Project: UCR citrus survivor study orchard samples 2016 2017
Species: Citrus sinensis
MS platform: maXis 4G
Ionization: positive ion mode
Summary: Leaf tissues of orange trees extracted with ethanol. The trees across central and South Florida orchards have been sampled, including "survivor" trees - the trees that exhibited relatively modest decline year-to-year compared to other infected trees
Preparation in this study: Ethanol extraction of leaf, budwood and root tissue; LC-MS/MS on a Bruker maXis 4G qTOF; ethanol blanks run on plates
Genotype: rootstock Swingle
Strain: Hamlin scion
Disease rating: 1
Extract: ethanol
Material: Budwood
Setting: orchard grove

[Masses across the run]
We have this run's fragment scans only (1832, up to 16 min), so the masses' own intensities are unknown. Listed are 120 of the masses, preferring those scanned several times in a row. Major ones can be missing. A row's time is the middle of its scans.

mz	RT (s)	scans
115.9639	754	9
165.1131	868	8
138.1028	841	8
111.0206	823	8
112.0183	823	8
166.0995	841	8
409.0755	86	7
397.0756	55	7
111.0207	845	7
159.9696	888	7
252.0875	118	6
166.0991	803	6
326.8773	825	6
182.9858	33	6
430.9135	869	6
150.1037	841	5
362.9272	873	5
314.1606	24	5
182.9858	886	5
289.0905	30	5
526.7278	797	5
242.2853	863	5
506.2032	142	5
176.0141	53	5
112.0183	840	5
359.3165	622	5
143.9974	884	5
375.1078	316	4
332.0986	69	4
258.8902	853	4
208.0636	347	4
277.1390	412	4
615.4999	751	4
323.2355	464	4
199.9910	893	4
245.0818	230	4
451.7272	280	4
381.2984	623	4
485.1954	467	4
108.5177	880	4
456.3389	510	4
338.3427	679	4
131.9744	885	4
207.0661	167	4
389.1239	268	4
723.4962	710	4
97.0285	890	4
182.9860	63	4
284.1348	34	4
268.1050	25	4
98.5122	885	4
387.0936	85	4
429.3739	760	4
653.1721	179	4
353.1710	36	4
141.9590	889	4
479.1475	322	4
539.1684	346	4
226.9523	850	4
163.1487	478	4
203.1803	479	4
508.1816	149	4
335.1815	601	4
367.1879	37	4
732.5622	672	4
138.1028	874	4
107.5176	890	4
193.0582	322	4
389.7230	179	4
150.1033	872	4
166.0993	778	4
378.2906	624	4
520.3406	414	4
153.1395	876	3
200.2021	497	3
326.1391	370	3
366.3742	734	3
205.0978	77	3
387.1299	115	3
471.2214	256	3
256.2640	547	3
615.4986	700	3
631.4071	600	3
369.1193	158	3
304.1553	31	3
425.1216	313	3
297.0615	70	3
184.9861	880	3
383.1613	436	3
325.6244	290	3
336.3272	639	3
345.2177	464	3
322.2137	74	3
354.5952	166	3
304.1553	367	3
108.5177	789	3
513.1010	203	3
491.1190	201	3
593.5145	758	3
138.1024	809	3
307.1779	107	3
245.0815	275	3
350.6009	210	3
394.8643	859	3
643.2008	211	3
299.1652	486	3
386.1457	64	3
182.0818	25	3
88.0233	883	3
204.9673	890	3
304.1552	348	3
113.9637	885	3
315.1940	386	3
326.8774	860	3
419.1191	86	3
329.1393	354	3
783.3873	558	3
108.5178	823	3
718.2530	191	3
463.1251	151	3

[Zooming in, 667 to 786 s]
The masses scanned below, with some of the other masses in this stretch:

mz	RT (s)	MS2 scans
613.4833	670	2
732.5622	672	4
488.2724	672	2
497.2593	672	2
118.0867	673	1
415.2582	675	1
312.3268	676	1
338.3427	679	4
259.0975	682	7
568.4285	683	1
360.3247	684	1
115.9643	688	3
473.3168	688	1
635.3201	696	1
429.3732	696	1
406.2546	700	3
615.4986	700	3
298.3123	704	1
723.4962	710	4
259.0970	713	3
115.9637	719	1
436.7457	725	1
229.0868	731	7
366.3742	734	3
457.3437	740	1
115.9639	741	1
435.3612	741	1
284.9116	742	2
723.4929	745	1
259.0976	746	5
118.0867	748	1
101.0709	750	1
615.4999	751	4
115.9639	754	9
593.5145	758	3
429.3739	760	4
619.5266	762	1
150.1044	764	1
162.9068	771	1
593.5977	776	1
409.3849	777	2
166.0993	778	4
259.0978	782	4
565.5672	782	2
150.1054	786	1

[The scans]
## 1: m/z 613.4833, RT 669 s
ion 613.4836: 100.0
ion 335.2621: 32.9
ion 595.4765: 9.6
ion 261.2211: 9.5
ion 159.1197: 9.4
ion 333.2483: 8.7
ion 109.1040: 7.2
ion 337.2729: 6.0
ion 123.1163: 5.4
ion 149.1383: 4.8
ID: Ion C39H65O5+, likely [M+H]+ of C39H64O5; structure open. (p = 0.92). Class: Glycerolipids.
Assigned peaks: 613.4836 precursor | 595.4765 C39H63O4+ (loss of H2O) | 337.2729 C21H37O3+ | 335.2621 C21H35O3+ | 261.2211 C18H29O+ | 123.1163 C9H15+

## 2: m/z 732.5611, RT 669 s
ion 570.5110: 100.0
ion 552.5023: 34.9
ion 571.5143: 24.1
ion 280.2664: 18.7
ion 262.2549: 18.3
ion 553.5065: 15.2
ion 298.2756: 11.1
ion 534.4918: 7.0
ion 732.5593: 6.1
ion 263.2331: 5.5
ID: Ion C40H78NO10+, likely [M+H]+ of C40H77NO10; structure open. (p = 0.95). Class: Sphingolipids.
Assigned peaks: 732.5593 precursor | 570.5110 C34H68NO5+ (loss of C6H10O5) | 552.5023 C34H66NO4+ (loss of C6H12O6) | 534.4918 C34H64NO3+ (loss of C6H14O7) | 298.2756 C18H36NO2+ | 280.2664 C18H34NO+ | 262.2549 C18H32N+

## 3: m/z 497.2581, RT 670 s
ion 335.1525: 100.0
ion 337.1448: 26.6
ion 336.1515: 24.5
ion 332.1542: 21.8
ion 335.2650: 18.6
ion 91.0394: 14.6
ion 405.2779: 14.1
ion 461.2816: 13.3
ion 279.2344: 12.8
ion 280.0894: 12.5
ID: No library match. No confident formula. Neutral losses: HCl to 461.2816. Low-mass fragments fit 91.0394 C3H7O3+.

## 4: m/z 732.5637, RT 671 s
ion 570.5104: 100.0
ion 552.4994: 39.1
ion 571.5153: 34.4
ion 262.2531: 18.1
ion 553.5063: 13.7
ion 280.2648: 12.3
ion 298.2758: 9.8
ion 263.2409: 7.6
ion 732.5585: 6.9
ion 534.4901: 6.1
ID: Ion C40H78NO10+, likely [M+H]+ of C40H77NO10; structure open. (p = 0.98). Class: Sphingolipids.
Assigned peaks: 732.5585 precursor | 570.5104 C34H68NO5+ (loss of C6H10O5) | 552.4994 C34H66NO4+ (loss of C6H12O6) | 534.4901 C34H64NO3+ (loss of C6H14O7) | 298.2758 C18H36NO2+ | 280.2648 C18H34NO+ | 262.2531 C18H32N+

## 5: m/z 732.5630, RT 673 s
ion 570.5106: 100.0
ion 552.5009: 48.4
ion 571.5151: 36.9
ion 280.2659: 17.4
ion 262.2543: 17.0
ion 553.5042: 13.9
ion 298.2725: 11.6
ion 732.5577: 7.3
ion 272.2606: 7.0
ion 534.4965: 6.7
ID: Ion C40H78NO10+, likely [M+H]+ of C40H77NO10; structure open. (p = 0.98). Class: Sphingolipids.
Assigned peaks: 732.5577 precursor | 570.5106 C34H68NO5+ (loss of C6H10O5) | 552.5009 C34H66NO4+ (loss of C6H12O6) | 298.2725 C18H36NO2+ | 280.2659 C18H34NO+ | 272.2606 C16H34NO2+ | 262.2543 C18H32N+

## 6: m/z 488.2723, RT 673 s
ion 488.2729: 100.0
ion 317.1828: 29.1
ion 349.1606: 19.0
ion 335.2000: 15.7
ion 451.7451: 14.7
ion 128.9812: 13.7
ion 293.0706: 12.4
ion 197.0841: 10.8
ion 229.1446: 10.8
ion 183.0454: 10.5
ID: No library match. No confident formula.

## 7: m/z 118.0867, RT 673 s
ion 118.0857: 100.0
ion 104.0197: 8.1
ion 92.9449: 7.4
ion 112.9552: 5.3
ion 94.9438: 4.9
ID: Tentative composition C5H12NO2+.

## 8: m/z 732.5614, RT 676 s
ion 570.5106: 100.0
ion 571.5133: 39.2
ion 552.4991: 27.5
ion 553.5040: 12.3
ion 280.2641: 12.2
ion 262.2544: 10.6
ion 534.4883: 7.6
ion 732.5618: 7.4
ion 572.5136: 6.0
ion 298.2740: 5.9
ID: Ion C40H78NO10+, likely [M+H]+ of C40H77NO10; structure open. (p = 0.97). Class: Sphingolipids.
Assigned peaks: 732.5618 precursor | 570.5106 C34H68NO5+ (loss of C6H10O5) | 552.4991 C34H66NO4+ (loss of C6H12O6) | 534.4883 C34H64NO3+ (loss of C6H14O7) | 298.2740 C18H36NO2+ | 280.2641 C18H34NO+ | 262.2544 C18H32N+

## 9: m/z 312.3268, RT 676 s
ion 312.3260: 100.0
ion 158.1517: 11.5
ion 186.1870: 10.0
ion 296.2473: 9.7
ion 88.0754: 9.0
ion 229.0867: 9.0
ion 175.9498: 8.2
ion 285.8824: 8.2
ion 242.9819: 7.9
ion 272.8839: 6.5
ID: Tentative composition C20H42NO+. This scan alone may not settle the call.

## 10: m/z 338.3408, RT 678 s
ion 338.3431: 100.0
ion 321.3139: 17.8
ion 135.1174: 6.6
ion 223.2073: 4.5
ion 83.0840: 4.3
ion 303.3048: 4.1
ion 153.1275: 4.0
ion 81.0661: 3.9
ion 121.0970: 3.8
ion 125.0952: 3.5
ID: Probably FA 22:1 amide, C22H43NO, as [M+H]+. (p = 0.75).
Assigned peaks: 338.3431 precursor | 321.3139 C22H41O+ (loss of NH3) | 303.3048 C22H39+ (loss of H2O + NH3) | 223.2073 C15H27O+ (loss of C7H17N) | 153.1275 C10H17O+ (loss of C12H27N) | 135.1174 C10H15+ | 125.0952 C8H13O+

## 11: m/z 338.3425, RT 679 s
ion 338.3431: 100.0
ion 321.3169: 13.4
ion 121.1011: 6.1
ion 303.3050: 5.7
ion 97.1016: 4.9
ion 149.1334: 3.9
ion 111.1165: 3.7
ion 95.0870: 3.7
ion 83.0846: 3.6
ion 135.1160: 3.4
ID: Ion C22H44NO+, likely [M+H]+ of C22H43NO; structure open. (p = 0.96). Class: Fatty Acyls.
Assigned peaks: 338.3431 precursor | 321.3169 C22H41O+ (loss of NH3) | 303.3050 C22H39+ (loss of H2O + NH3) | 149.1334 C11H17+ | 135.1160 C10H15+ | 121.1011 C9H13+ | 111.1165 C8H15+ | 97.1016 C7H13+ | 95.0870 C7H11+ | 83.0846 C6H11+

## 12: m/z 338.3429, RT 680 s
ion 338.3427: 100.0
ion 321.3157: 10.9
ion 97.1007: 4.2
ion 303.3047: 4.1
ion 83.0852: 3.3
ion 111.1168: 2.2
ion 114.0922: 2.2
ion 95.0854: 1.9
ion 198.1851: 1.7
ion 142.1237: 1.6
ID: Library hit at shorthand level: FA 22:1 amide | C22H43NO | [M+H]+. Double-bond position and branching are not determined. Class: fatty acid amide.
Assigned peaks: 338.3427 precursor | 321.3157 C22H41O+ (loss of NH3) | 303.3047 C22H39+ (loss of H2O + NH3) | 198.1851 C12H24NO+ (loss of C10H20) | 142.1237 C8H16NO+ (loss of C14H28) | 114.0922 C6H12NO+ | 111.1168 C8H15+ | 97.1007 C7H13+ | 95.0854 C7H11+ | 83.0852 C6H11+

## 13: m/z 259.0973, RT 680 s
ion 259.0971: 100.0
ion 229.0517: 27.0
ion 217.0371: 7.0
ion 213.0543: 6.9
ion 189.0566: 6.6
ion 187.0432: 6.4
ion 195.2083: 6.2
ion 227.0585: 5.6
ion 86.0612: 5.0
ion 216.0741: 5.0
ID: Tentative composition C15H15O4+.

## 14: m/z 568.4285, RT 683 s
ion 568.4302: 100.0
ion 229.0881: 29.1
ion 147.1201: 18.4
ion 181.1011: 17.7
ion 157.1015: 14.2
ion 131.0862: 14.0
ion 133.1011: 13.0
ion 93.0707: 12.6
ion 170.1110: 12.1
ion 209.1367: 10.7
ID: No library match. No confident formula. Low-mass fragments fit 157.1015 C12H13+, 131.0862 C10H11+, 93.0707 C7H9+.

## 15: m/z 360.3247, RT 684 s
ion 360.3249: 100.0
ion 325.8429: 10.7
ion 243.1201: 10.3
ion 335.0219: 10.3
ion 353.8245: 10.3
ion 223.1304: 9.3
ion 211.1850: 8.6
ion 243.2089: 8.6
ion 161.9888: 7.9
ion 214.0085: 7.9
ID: Elutes with scan 10, and the two masses fit one molecule, C22H43NO, as [M+H]+ there and [M+Na]+ here. That would make the ion C22H43NNaO+.

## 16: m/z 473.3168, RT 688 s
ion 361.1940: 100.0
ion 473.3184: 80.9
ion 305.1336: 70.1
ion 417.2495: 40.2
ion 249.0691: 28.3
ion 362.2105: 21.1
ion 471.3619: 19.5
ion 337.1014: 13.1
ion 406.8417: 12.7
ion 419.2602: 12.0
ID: Ion C29H46O3P+, likely [M+H]+ of C29H45O3P; structure open. (p = 0.88). Class: Benzene and substituted derivatives. This scan alone may not settle the call.
Assigned peaks: 473.3184 precursor | 361.1940 C21H30O3P+ (loss of C8H16) | 305.1336 C17H22O3P+ (loss of C12H24)
Structure candidates for C29H45O3P [M+H]+, most likely first: CC(C)(C)c1ccc(OP(C)(=O)Oc2ccc(C(C)(C)C)cc2C(C)(C)C)c(C(C)(C)C)c1: 0.22 | bis(2,4-ditert-butylphenyl) methyl phosphite, COP(Oc1ccc(C(C)(C)C)cc1C(C)(C)C)Oc1ccc(C(C)(C)C)cc1C(C)(C)C: 0.12 | Cc1cc(C(C)(C)C)c(OP(O)Oc2ccc(C(C)(C)C)cc2C(C)(C)C)c(C(C)(C)C)c1: 0.10 | something else: 0.56

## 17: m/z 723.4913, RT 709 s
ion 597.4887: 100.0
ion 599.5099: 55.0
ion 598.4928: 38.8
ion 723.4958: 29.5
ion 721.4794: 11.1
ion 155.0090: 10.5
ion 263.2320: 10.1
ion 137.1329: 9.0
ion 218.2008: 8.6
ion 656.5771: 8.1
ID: Ion C41H72O8P+, likely [M+H]+ of C41H71O8P; structure open. This scan alone may not settle the call. (p = 0.85).
Assigned peaks: 723.4958 precursor | 599.5099 C39H67O4+ (loss of C2H5O4P) | 137.1329 C10H17+
Structure candidates for C41H71O8P [M+H]+, most likely first: CCC=CCC=CCC=CCCCCCCCC(=O)OC(COC(=O)CCCCCCCC=CCC=CCCCCC)COP(=O)(O)OCC: 0.26 | something else: 0.74

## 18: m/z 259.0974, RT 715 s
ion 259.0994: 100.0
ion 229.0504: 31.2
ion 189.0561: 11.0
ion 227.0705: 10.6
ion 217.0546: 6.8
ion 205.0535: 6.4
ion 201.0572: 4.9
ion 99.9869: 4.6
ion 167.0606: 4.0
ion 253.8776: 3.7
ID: Composition C15H15O4+; not identified further. (p = 0.95). Class: Coumarins and derivatives.
Assigned peaks: 259.0994 precursor | 229.0504 C13H9O4+ (loss of C2H6) | 227.0705 C14H11O3+ (loss of CH4O) | 189.0561 C11H9O3+ (loss of C4H6O)
Structure candidates for C15H14O4 [M+H]+, most likely first: 5-Methoxyseselin, COc1cc2c(c3oc(=O)ccc13)C=CC(C)(C)O2: 0.24 | Xanthoxyletin, COc1c2c(cc3oc(=O)ccc13)OC(C)(C)C=C2: 0.07 | Alloxanthoxyletin, COc1cc2oc(=O)ccc2c2c1C=CC(C)(C)O2: 0.05 | something else: 0.64

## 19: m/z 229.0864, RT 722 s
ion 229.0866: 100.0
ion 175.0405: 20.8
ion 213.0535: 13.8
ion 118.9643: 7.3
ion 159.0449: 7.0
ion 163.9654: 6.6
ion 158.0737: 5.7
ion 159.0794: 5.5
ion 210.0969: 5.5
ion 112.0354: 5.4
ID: Composition C14H13O3+; not identified further. (p = 0.91). Class: Coumarins and derivatives.
Assigned peaks: 229.0866 precursor | 213.0535 C13H9O3+ (loss of CH4) | 175.0405 C10H7O3+ (loss of C4H6) | 159.0449 C10H7O2+ (loss of C4H6O)
Structure candidates, most likely first: Marmesin, CC(C)(O)C1Cc2cc3ccc(=O)oc3cc2O1 as [M+H-H2O]+: 0.25 | Seselin, CC1(C)C=Cc2c(ccc3ccc(=O)oc23)O1 as [M+H]+: 0.12 | 4,7,9-trimethylfuro[3,2-g]chromen-5-one, Cc1cc(=O)c2c(C)c3ccoc3c(C)c2o1 as [M+H]+: 0.05 | something else: 0.58

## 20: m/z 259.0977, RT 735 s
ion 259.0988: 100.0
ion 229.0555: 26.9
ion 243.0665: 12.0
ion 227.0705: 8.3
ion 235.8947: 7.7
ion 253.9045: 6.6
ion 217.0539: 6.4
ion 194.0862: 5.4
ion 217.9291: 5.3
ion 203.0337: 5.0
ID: Composition C15H15O4+; not identified further. This scan alone may not settle the call.

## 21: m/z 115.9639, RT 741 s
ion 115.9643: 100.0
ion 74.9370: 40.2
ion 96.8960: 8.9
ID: Reads as inorganic or metal-containing ion. This scan alone may not settle the call. (p = 0.78)

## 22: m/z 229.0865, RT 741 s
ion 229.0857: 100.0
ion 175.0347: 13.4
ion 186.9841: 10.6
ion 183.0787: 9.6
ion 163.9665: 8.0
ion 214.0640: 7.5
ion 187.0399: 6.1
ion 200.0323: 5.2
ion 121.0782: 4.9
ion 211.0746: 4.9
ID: Tentative composition C14H13O3+.

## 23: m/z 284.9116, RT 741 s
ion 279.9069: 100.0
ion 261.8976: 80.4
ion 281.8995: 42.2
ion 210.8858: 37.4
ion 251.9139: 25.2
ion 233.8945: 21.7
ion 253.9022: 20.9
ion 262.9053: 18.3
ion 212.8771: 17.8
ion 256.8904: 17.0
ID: Reads as inorganic or metal-containing ion. This scan alone may not settle the call. (p = 0.65)

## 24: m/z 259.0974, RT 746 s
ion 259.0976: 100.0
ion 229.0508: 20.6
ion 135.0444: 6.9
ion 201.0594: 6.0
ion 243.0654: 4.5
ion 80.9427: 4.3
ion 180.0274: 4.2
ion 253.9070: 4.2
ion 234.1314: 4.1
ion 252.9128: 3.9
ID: Tentative composition C15H15O4+.

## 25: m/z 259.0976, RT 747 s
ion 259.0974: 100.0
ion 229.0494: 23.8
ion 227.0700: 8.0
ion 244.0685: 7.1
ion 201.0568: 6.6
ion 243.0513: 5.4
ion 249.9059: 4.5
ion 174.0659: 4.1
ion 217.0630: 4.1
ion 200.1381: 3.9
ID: Composition C15H15O4+; not identified further.

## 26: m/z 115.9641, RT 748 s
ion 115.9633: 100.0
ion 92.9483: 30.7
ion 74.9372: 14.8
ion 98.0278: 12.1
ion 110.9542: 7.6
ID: Reads as inorganic or metal-containing ion. This scan alone may not settle the call. (p = 0.78)

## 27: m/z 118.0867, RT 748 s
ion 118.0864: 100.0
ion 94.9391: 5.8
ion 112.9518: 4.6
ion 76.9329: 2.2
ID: Composition C5H12NO2+; not identified further.

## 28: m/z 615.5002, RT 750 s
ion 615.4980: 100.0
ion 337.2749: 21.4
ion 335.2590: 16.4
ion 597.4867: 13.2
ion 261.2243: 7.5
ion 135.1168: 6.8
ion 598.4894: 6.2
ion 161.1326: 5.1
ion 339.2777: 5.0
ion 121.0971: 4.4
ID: Ion C39H67O5+, likely [M+H]+ of C39H66O5; structure open. (p = 0.92). Class: Glycerolipids.
Assigned peaks: 615.4980 precursor | 597.4867 C39H65O4+ (loss of H2O) | 337.2749 C21H37O3+ | 335.2590 C21H35O3+ | 261.2243 C18H29O+ | 161.1326 C12H17+ | 135.1168 C10H15+

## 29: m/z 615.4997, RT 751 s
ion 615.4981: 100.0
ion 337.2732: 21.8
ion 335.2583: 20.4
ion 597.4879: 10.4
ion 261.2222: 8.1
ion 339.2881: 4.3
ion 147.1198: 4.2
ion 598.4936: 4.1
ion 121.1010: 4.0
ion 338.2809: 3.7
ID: Tentative composition C39H67O5+.
Assigned peaks: 615.4981 precursor | 597.4879 C39H65O4+ (loss of H2O) | 339.2881 C21H39O3+ | 337.2732 C21H37O3+ | 335.2583 C21H35O3+ | 261.2222 C18H29O+ | 121.1010 C9H13+

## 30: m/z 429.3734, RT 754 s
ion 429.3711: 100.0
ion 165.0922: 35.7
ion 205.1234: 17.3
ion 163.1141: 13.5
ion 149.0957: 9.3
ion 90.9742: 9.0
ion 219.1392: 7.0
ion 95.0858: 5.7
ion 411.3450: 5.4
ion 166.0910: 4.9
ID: Composition C29H49O2+; not identified further. (p = 0.96).
Assigned peaks: 429.3711 precursor | 219.1392 C14H19O2+ | 205.1234 C13H17O2+ | 165.0922 C10H13O2+ | 149.0957 C10H13O+ | 95.0858 C7H11+

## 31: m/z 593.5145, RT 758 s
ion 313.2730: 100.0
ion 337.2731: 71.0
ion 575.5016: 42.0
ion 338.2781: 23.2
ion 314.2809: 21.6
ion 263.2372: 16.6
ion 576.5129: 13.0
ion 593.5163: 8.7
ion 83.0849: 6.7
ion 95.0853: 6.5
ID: Ion C37H69O5+, likely [M+H]+ of C37H68O5; structure open. (p = 0.96). Class: Glycerolipids.
Assigned peaks: 593.5163 precursor | 575.5016 C37H67O4+ (loss of H2O) | 337.2731 C21H37O3+ | 313.2730 C19H37O3+ | 263.2372 C18H31O+ | 95.0853 C7H11+ | 83.0849 C6H11+

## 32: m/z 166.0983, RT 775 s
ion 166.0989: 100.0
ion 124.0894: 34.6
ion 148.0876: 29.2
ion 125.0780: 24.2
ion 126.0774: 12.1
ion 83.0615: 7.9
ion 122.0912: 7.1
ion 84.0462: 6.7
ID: Tentative composition C8H12N3O+. This scan alone may not settle the call.

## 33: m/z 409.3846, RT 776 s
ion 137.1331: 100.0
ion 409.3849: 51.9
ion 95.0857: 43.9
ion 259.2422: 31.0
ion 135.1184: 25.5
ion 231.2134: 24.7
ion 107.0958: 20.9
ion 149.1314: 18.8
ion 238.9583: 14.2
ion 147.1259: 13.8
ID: Composition C30H49+; not identified further. This scan alone may not settle the call. (p = 0.96).
Assigned peaks: 409.3849 precursor | 259.2422 C19H31+ (loss of C11H18) | 231.2134 C17H27+ (loss of C13H22) | 137.1331 C10H17+ | 135.1184 C10H15+ | 95.0857 C7H11+

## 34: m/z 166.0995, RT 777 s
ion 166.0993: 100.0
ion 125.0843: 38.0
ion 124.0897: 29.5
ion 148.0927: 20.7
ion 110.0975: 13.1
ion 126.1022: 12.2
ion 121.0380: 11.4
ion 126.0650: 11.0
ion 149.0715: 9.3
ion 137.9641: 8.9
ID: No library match. No confident formula. Neutral losses: C2H2O to 124.0897. Low-mass fragments fit 110.0975 C7H12N+.

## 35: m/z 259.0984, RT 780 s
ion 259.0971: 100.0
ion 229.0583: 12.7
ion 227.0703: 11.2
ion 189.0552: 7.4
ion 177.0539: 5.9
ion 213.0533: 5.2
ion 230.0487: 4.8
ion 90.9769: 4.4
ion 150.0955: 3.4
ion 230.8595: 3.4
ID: Tentative composition C15H15O4+. This scan alone may not settle the call.

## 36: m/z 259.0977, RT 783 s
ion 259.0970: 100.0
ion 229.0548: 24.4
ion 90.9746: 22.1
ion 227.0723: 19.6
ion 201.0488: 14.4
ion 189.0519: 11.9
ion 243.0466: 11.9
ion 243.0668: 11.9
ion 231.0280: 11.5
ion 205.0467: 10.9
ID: Composition C15H15O4+; not identified further. This scan alone may not settle the call.

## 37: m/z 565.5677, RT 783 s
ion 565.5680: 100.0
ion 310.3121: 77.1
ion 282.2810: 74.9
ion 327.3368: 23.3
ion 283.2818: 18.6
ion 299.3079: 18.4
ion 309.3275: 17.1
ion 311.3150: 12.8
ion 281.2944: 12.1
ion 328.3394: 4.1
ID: Likely N-[2-(hexadecanoylamino)ethyl]octadecanamide, CCCCCCCCCCCCCCCCCC(=O)NCCNC(=O)CCCCCCCCCCCCCCC or a close isomer (C36H72N2O2, [M+H]+). (p = 0.73). Class: Fatty Acyls.
Assigned peaks: 565.5680 precursor | 327.3368 C20H43N2O+ | 310.3121 C20H40NO+ | 309.3275 C20H41N2+ | 299.3079 C18H39N2O+ | 282.2810 C18H36NO+ | 281.2944 C18H37N2+

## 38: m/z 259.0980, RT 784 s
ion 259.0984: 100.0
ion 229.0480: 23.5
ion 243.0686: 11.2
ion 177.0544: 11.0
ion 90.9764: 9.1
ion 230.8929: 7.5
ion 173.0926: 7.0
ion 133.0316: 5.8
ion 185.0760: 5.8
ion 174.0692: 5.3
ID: Composition C15H15O4+; not identified further. This scan alone may not settle the call.

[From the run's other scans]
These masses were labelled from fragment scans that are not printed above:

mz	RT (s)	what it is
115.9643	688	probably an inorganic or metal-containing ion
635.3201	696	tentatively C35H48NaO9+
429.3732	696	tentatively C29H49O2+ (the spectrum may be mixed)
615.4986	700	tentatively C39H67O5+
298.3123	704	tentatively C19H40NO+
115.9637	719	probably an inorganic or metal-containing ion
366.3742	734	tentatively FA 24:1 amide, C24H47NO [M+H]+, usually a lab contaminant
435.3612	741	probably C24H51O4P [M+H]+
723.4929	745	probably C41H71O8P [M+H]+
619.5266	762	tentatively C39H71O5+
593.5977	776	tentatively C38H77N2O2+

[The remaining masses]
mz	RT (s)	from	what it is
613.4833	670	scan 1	probably C39H64O5 [M+H]+
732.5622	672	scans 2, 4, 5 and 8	probably C40H77NO10 [M+H]+
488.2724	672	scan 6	unknown
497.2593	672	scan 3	unknown
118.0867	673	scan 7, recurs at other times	tentatively C5H12NO2+ (perhaps background, or a peak's tail)
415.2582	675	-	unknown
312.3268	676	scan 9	tentatively C20H42NO+
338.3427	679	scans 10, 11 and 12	likely FA 22:1 amide, C22H43NO [M+H]+, usually a lab contaminant
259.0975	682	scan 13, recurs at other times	tentatively C15H15O4+ (perhaps background, or a peak's tail)
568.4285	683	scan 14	unknown
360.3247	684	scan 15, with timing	probably [M+Na]+ of the molecule that gives 338.3427 (likely FA 22:1 amide), usually a lab contaminant
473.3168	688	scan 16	probably C29H45O3P [M+H]+
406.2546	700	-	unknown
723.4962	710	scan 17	probably C41H71O8P [M+H]+
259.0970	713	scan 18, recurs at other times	C15H15O4+ (perhaps background, or a peak's tail)
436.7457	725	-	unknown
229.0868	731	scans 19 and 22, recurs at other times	C14H13O3+ (perhaps background, or a peak's tail)
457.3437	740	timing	probably [M+Na]+ of the molecule that gives 435.3612 (C24H51O4P)
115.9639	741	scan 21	probably an inorganic or metal-containing ion
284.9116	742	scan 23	probably an inorganic or metal-containing ion
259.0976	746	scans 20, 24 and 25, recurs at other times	probably C15H15O4+ (perhaps background, or a peak's tail)
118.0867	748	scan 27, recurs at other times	probably C5H12NO2+ (perhaps background, or a peak's tail)
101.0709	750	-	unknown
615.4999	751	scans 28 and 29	probably C39H66O5 [M+H]+
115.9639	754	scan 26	probably an inorganic or metal-containing ion
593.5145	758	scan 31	probably C37H68O5 [M+H]+
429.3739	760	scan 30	C29H49O2+
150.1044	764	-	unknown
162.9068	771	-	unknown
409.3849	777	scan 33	probably C30H49+
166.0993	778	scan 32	tentatively C8H12N3O+
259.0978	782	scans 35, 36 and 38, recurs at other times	tentatively C15H15O4+ (perhaps background, or a peak's tail)
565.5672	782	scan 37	likely N-[2-(hexadecanoylamino)ethyl]octadecanamide or an isomer, C36H72N2O2 [M+H]+, usually a lab contaminant
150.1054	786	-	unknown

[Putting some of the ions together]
- At 679 s, 2 masses probably come from one molecule, likely FA 22:1 amide (C22H43NO), usually a lab contaminant: 338.3427 [M+H]+ and 360.3247 [M+Na]+.
- At 741 s, 2 masses probably come from one molecule, C24H51O4P: 435.3612 [M+H]+ and 457.3437 [M+Na]+.